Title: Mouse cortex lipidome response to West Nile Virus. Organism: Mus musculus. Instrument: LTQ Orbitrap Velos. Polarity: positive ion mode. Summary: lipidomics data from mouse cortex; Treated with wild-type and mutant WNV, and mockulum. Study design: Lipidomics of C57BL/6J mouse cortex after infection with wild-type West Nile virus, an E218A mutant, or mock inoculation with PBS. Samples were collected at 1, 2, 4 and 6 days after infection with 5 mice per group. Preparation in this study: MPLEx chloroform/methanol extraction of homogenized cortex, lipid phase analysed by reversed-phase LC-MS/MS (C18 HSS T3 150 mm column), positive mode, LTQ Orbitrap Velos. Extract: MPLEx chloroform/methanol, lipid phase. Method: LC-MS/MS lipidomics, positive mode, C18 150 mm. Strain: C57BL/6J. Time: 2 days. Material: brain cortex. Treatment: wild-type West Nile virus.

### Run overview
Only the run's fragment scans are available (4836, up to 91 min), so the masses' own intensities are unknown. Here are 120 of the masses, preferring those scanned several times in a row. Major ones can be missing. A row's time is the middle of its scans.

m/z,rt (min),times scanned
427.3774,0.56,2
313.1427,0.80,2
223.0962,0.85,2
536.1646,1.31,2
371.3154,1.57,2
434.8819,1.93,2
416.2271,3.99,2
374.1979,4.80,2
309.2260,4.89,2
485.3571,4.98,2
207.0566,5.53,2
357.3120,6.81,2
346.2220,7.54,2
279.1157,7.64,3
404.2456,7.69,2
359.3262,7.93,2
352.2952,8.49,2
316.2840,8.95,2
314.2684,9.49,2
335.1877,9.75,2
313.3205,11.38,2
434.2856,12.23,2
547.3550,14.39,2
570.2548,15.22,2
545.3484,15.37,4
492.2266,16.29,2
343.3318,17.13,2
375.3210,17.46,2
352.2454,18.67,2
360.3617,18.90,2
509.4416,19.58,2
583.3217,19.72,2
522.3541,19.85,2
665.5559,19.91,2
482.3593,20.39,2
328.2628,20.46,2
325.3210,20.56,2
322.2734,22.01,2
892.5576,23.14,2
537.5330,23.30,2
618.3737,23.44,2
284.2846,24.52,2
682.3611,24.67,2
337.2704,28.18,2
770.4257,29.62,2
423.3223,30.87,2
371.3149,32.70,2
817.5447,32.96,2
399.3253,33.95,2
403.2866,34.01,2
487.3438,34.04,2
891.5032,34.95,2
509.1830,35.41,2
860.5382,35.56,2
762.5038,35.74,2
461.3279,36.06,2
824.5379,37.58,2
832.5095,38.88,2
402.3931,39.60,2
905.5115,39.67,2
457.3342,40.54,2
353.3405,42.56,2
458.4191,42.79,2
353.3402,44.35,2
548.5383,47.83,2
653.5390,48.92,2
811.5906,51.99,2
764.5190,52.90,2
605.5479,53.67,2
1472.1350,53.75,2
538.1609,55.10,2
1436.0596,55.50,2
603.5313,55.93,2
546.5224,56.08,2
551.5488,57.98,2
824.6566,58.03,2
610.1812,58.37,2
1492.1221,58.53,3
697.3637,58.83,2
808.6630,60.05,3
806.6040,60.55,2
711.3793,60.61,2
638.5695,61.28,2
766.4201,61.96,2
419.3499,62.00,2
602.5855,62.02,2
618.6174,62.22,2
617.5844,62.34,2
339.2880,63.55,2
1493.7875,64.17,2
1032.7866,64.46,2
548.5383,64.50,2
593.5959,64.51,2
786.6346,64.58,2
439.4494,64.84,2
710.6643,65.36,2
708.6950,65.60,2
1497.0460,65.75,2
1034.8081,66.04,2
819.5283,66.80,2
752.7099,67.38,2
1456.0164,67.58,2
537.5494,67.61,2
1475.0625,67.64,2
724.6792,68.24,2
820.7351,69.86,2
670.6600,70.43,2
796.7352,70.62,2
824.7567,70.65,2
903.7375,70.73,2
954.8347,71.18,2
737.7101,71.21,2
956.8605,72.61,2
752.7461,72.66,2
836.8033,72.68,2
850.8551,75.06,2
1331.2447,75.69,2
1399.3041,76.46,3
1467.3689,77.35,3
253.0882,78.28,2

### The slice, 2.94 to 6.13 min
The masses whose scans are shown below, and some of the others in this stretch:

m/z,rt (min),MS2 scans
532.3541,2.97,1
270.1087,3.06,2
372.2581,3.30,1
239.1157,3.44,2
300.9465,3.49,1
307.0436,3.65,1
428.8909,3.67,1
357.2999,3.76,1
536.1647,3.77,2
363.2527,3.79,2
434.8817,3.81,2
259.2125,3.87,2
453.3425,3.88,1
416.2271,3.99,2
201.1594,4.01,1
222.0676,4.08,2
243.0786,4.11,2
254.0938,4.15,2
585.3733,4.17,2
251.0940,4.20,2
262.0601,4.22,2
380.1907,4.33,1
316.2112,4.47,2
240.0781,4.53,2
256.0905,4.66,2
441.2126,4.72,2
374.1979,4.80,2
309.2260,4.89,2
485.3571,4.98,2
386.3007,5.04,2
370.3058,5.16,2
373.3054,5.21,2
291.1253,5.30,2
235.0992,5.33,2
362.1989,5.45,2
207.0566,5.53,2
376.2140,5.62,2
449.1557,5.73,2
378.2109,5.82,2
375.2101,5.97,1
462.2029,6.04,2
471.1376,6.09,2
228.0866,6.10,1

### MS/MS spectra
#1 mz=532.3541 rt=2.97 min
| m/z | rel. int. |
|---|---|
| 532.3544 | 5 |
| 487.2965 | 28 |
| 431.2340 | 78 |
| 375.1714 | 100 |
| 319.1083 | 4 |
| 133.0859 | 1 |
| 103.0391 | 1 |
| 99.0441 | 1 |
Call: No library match. Formula candidates: C31H51NO4P+, score 0.23. Neutral losses: C2H7N to 487.2965.

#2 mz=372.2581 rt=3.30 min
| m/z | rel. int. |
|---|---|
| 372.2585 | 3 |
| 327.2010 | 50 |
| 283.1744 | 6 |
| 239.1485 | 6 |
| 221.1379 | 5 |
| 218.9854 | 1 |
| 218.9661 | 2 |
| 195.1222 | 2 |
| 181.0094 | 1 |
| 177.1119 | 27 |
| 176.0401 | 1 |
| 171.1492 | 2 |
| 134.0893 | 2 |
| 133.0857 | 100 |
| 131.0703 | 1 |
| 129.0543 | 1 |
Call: Tentative composition C16H38NO8+. Confidence 0.57.
Peaks:
372.2585: C16H38NO8+ (precursor)
327.2010: C14H31O8+ loss of C2H7N
283.1744: C12H27O7+ loss of C4H11NO
239.1485: C10H23O6+
177.1119: C8H17O4+
133.0857: C6H13O3+
Ranked candidates for C16H34O8 [M+NH4]+:
CCOCCOCCOCCOCCOCCOCCOCCO: 0.24
CCC(O)COCCOCCOCCOCCOCCOCCO: 0.05
none of these: 0.71

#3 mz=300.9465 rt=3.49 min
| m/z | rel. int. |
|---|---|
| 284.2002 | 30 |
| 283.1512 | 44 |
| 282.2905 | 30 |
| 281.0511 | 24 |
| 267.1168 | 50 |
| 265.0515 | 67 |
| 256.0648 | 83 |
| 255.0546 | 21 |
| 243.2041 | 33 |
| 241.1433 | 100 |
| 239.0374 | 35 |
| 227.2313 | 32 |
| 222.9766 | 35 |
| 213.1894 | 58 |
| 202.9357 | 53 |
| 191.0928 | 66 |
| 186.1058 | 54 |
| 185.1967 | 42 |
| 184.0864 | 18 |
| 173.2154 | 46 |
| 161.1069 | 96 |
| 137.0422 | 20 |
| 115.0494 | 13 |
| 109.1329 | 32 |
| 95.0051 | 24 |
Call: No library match. Formula: undetermined.

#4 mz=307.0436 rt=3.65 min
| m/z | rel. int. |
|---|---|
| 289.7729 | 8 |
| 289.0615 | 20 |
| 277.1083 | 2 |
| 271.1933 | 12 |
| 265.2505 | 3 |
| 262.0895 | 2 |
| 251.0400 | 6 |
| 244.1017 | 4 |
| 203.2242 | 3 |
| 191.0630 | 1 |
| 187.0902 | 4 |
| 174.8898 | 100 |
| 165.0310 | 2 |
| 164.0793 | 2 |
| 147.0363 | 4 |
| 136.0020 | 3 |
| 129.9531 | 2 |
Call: Tentative composition C14H11O8+. A better scan would help confirm this. Some main peaks are unassigned, so the spectrum may be mixed.

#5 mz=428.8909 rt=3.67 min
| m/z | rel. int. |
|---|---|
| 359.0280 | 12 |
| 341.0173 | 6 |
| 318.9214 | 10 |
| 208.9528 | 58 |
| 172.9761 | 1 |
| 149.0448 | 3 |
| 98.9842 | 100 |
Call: [M+H]+ of C9H15Cl6O4P; probably Tris(1,3-dichloro-2-propyl) phosphate, O=P(OC(CCl)CCl)(OC(CCl)CCl)OC(CCl)CCl or a near isomer. Confidence 0.77. Likely class: Organic phosphoric acids and derivatives.
Peaks:
208.9528: C3H8Cl2O4P+
Ranked candidates for C9H15Cl6O4P [M+H]+:
Tris(1,3-dichloro-2-propyl) phosphate, O=P(OC(CCl)CCl)(OC(CCl)CCl)OC(CCl)CCl: 0.40
none of these: 0.60

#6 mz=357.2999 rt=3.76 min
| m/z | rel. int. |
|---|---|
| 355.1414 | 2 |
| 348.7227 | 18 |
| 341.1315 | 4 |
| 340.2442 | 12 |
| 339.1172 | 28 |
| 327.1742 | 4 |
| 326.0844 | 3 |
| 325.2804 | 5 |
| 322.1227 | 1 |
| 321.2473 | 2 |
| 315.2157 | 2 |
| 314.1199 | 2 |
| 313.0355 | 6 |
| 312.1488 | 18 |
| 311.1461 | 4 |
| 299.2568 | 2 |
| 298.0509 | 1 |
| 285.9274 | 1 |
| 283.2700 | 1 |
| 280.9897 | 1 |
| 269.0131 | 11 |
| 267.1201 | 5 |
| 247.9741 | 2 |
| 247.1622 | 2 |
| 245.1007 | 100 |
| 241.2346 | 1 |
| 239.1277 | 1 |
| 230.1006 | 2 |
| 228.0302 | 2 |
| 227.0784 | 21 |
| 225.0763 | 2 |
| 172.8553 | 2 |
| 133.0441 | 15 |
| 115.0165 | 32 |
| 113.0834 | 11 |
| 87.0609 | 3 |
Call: Tentative composition C21H41O4+. A better scan would help confirm this. Some main peaks are unassigned, so the spectrum may be mixed.

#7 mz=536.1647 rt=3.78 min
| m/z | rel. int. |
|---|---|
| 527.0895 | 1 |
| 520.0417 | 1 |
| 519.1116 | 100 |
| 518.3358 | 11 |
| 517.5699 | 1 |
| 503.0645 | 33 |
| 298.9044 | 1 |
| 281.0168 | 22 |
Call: Likely siloxane background ion. A better scan would help confirm this. Confidence 0.93.

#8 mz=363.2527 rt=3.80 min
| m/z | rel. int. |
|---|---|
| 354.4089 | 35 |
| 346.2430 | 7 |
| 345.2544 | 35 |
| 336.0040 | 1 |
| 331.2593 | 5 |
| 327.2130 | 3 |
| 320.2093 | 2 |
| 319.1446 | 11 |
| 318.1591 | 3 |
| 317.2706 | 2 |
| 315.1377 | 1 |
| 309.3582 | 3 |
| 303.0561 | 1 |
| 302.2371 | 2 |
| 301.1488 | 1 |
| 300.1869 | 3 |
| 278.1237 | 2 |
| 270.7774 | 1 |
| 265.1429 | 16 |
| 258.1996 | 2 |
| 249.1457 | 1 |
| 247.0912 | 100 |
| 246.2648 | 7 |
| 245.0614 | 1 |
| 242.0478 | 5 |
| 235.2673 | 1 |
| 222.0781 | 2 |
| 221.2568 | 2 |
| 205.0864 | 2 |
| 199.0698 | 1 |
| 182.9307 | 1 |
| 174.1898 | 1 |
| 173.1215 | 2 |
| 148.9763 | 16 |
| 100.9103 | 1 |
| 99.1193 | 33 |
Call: Tentative composition C22H35O4+. A better scan would help confirm this. Some main peaks are unassigned, so the spectrum may be mixed.

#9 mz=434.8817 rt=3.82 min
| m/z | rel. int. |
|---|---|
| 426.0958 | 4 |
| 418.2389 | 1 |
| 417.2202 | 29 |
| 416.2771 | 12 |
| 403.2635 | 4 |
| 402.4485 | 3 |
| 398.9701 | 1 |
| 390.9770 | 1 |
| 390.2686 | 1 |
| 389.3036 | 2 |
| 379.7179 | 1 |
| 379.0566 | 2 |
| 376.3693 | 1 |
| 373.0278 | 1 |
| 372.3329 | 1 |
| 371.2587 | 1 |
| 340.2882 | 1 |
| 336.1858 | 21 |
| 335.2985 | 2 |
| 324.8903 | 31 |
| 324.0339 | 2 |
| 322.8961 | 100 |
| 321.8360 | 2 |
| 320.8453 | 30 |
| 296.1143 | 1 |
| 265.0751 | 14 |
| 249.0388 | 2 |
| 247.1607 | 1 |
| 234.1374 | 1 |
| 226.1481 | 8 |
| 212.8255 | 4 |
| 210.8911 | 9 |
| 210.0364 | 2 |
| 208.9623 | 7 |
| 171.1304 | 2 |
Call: Likely inorganic or metal-containing ion. A better scan would help confirm this. Confidence 0.78.

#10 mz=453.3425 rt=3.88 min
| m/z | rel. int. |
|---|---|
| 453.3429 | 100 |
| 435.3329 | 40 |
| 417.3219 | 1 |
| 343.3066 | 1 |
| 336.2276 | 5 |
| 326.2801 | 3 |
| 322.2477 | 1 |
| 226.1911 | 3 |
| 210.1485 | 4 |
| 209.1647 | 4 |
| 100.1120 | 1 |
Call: Tentatively O=C1CCCCC(=O)NCCCCCCNC(=O)CCCCC(=O)NCCCCCCN1 (C24H44N4O4, [M+H]+). Confidence 0.64. Likely class: Lactams.
Peaks:
453.3429: C24H45N4O4+ (precursor)
435.3329: C24H43N4O3+ loss of H2O
336.2276: C18H30N3O3+
326.2801: C18H36N3O2+
226.1911: C12H24N3O+
210.1485: C12H20NO2+
209.1647: C12H21N2O+
Ranked candidates for C24H44N4O4 [M+H]+:
O=C1CCCCC(=O)NCCCCCCNC(=O)CCCCC(=O)NCCCCCCN1: 0.64
O=C1CCCCCNC(=O)CCCCCNC(=O)CCCCCNC(=O)CCCCCN1: 0.08
none of these: 0.28

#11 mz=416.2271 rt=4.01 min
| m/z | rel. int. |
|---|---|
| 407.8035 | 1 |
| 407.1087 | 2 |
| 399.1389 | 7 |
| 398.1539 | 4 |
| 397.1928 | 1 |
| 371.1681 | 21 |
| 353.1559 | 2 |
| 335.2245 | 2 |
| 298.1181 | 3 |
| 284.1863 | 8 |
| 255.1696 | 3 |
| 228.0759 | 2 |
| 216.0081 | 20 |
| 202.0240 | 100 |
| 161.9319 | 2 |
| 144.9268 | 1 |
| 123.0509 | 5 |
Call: Ion formula C20H34NO8+; adduct and structure open. A better scan would help confirm this. Some main peaks are unassigned, so the spectrum may be mixed.

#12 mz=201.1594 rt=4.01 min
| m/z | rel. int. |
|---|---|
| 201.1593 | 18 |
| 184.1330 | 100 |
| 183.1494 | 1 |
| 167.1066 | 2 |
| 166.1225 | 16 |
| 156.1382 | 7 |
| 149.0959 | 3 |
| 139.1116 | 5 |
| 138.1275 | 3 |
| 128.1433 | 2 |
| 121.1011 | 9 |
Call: Tentatively decanediamide, NC(=O)CCCCCCCCC(N)=O or a related isomer (C10H20N2O2, [M+H]+). Confidence 0.50. Likely class: Fatty Acyls.
Peaks:
201.1593: C10H21N2O2+ (precursor)
184.1330: C10H18NO2+ loss of NH3
166.1225: C10H16NO+ loss of H2O + NH3
156.1382: C9H18NO+ loss of CH3NO
139.1116: C9H15O+ loss of CH6N2O
121.1011: C9H13+
Ranked candidates for C10H20N2O2 [M+H]+:
decanediamide, NC(=O)CCCCCCCCC(N)=O: 0.37
2-methylnonanediamide, CC(CCCCCCC(N)=O)C(N)=O: 0.03
none of these: 0.60

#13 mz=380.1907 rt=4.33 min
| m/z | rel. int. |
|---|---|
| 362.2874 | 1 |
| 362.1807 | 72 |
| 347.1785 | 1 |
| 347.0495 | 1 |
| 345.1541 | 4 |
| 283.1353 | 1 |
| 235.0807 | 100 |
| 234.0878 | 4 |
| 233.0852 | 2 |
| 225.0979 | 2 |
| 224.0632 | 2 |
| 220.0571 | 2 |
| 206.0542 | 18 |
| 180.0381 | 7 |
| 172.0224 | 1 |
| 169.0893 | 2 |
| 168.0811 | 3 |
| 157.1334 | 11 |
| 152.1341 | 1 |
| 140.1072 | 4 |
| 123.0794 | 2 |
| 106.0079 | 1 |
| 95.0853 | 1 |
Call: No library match. Formula: undetermined. Neutral losses: H2O to 362.1807. By mass alone: 157.1334 C8H17N2O+.

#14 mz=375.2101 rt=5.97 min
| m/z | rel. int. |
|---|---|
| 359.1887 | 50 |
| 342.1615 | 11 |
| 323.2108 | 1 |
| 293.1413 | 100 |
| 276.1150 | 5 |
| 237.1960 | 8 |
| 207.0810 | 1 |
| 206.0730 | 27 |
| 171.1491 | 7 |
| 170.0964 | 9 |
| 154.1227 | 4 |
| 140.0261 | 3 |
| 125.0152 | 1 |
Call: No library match. Formula: undetermined. By mass alone: 171.1491 C9H19N2O+, 170.0964 C12H12N+.

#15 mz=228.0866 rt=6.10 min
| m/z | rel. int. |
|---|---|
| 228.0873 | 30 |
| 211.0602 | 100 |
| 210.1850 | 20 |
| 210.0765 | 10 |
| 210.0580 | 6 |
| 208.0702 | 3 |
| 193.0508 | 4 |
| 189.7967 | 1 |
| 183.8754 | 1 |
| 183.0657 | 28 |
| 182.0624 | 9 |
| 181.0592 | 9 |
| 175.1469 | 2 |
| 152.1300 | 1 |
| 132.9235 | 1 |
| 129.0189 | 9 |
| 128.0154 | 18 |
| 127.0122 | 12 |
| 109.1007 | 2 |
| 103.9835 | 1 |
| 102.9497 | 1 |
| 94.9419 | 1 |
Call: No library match. Formula candidates: C10H14NO5+, score 0.70. If C10H14NO5+: assigned product ions: 211.0602 C10H11O5+, 210.0765 C10H12NO4+, 183.0657 C9H11O4+. Neutral losses: NH3 to 211.0602, H2O to 210.0765, CH3NO to 183.0657.

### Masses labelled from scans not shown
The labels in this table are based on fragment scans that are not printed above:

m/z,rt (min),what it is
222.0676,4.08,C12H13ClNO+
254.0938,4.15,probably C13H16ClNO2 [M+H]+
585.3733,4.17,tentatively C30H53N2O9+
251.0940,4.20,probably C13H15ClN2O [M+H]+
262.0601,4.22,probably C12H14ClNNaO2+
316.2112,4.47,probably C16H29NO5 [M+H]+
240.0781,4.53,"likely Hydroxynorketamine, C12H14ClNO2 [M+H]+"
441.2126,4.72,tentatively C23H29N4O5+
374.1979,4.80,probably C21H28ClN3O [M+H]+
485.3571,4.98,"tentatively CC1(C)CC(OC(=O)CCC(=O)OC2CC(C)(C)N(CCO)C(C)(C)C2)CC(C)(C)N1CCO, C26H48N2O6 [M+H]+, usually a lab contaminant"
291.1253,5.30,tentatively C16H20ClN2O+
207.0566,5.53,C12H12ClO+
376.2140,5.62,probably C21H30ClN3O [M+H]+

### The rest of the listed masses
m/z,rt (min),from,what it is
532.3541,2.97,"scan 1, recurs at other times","unlabelled (perhaps background, or a peak's tail)"
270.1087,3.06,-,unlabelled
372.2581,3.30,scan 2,tentatively C16H38NO8+
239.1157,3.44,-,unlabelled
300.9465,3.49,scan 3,unlabelled
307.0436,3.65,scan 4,tentatively C14H11O8+ (the spectrum may be mixed)
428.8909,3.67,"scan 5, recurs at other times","likely Tris(1,3-dichloro-2-propyl) phosphate or an isomer, C9H15Cl6O4P [M+H]+, usually a lab contaminant (perhaps background, or a peak's tail)"
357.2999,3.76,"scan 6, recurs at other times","tentatively C21H41O4+ (the spectrum may be mixed) (perhaps background, or a peak's tail)"
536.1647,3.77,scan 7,probably a siloxane background ion
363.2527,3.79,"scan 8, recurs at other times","tentatively C22H35O4+ (the spectrum may be mixed) (perhaps background, or a peak's tail)"
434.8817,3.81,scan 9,probably an inorganic or metal-containing ion
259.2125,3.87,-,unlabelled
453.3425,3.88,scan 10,"tentatively O=C1CCCCC(=O)NCCCCCCNC(=O)CCCCC(=O)NCCCCCCN1, C24H44N4O4 [M+H]+, usually a lab contaminant"
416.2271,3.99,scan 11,probably C20H34NO8+ (the spectrum may be mixed)
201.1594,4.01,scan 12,"tentatively decanediamide or an isomer, C10H20N2O2 [M+H]+"
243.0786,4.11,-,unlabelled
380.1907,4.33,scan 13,unlabelled
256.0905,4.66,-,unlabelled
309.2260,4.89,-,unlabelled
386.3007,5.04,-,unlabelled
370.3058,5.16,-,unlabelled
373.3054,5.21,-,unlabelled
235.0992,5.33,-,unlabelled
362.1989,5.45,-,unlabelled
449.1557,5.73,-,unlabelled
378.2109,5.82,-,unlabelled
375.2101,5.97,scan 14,unlabelled
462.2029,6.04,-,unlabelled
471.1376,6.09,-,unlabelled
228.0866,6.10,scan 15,unlabelled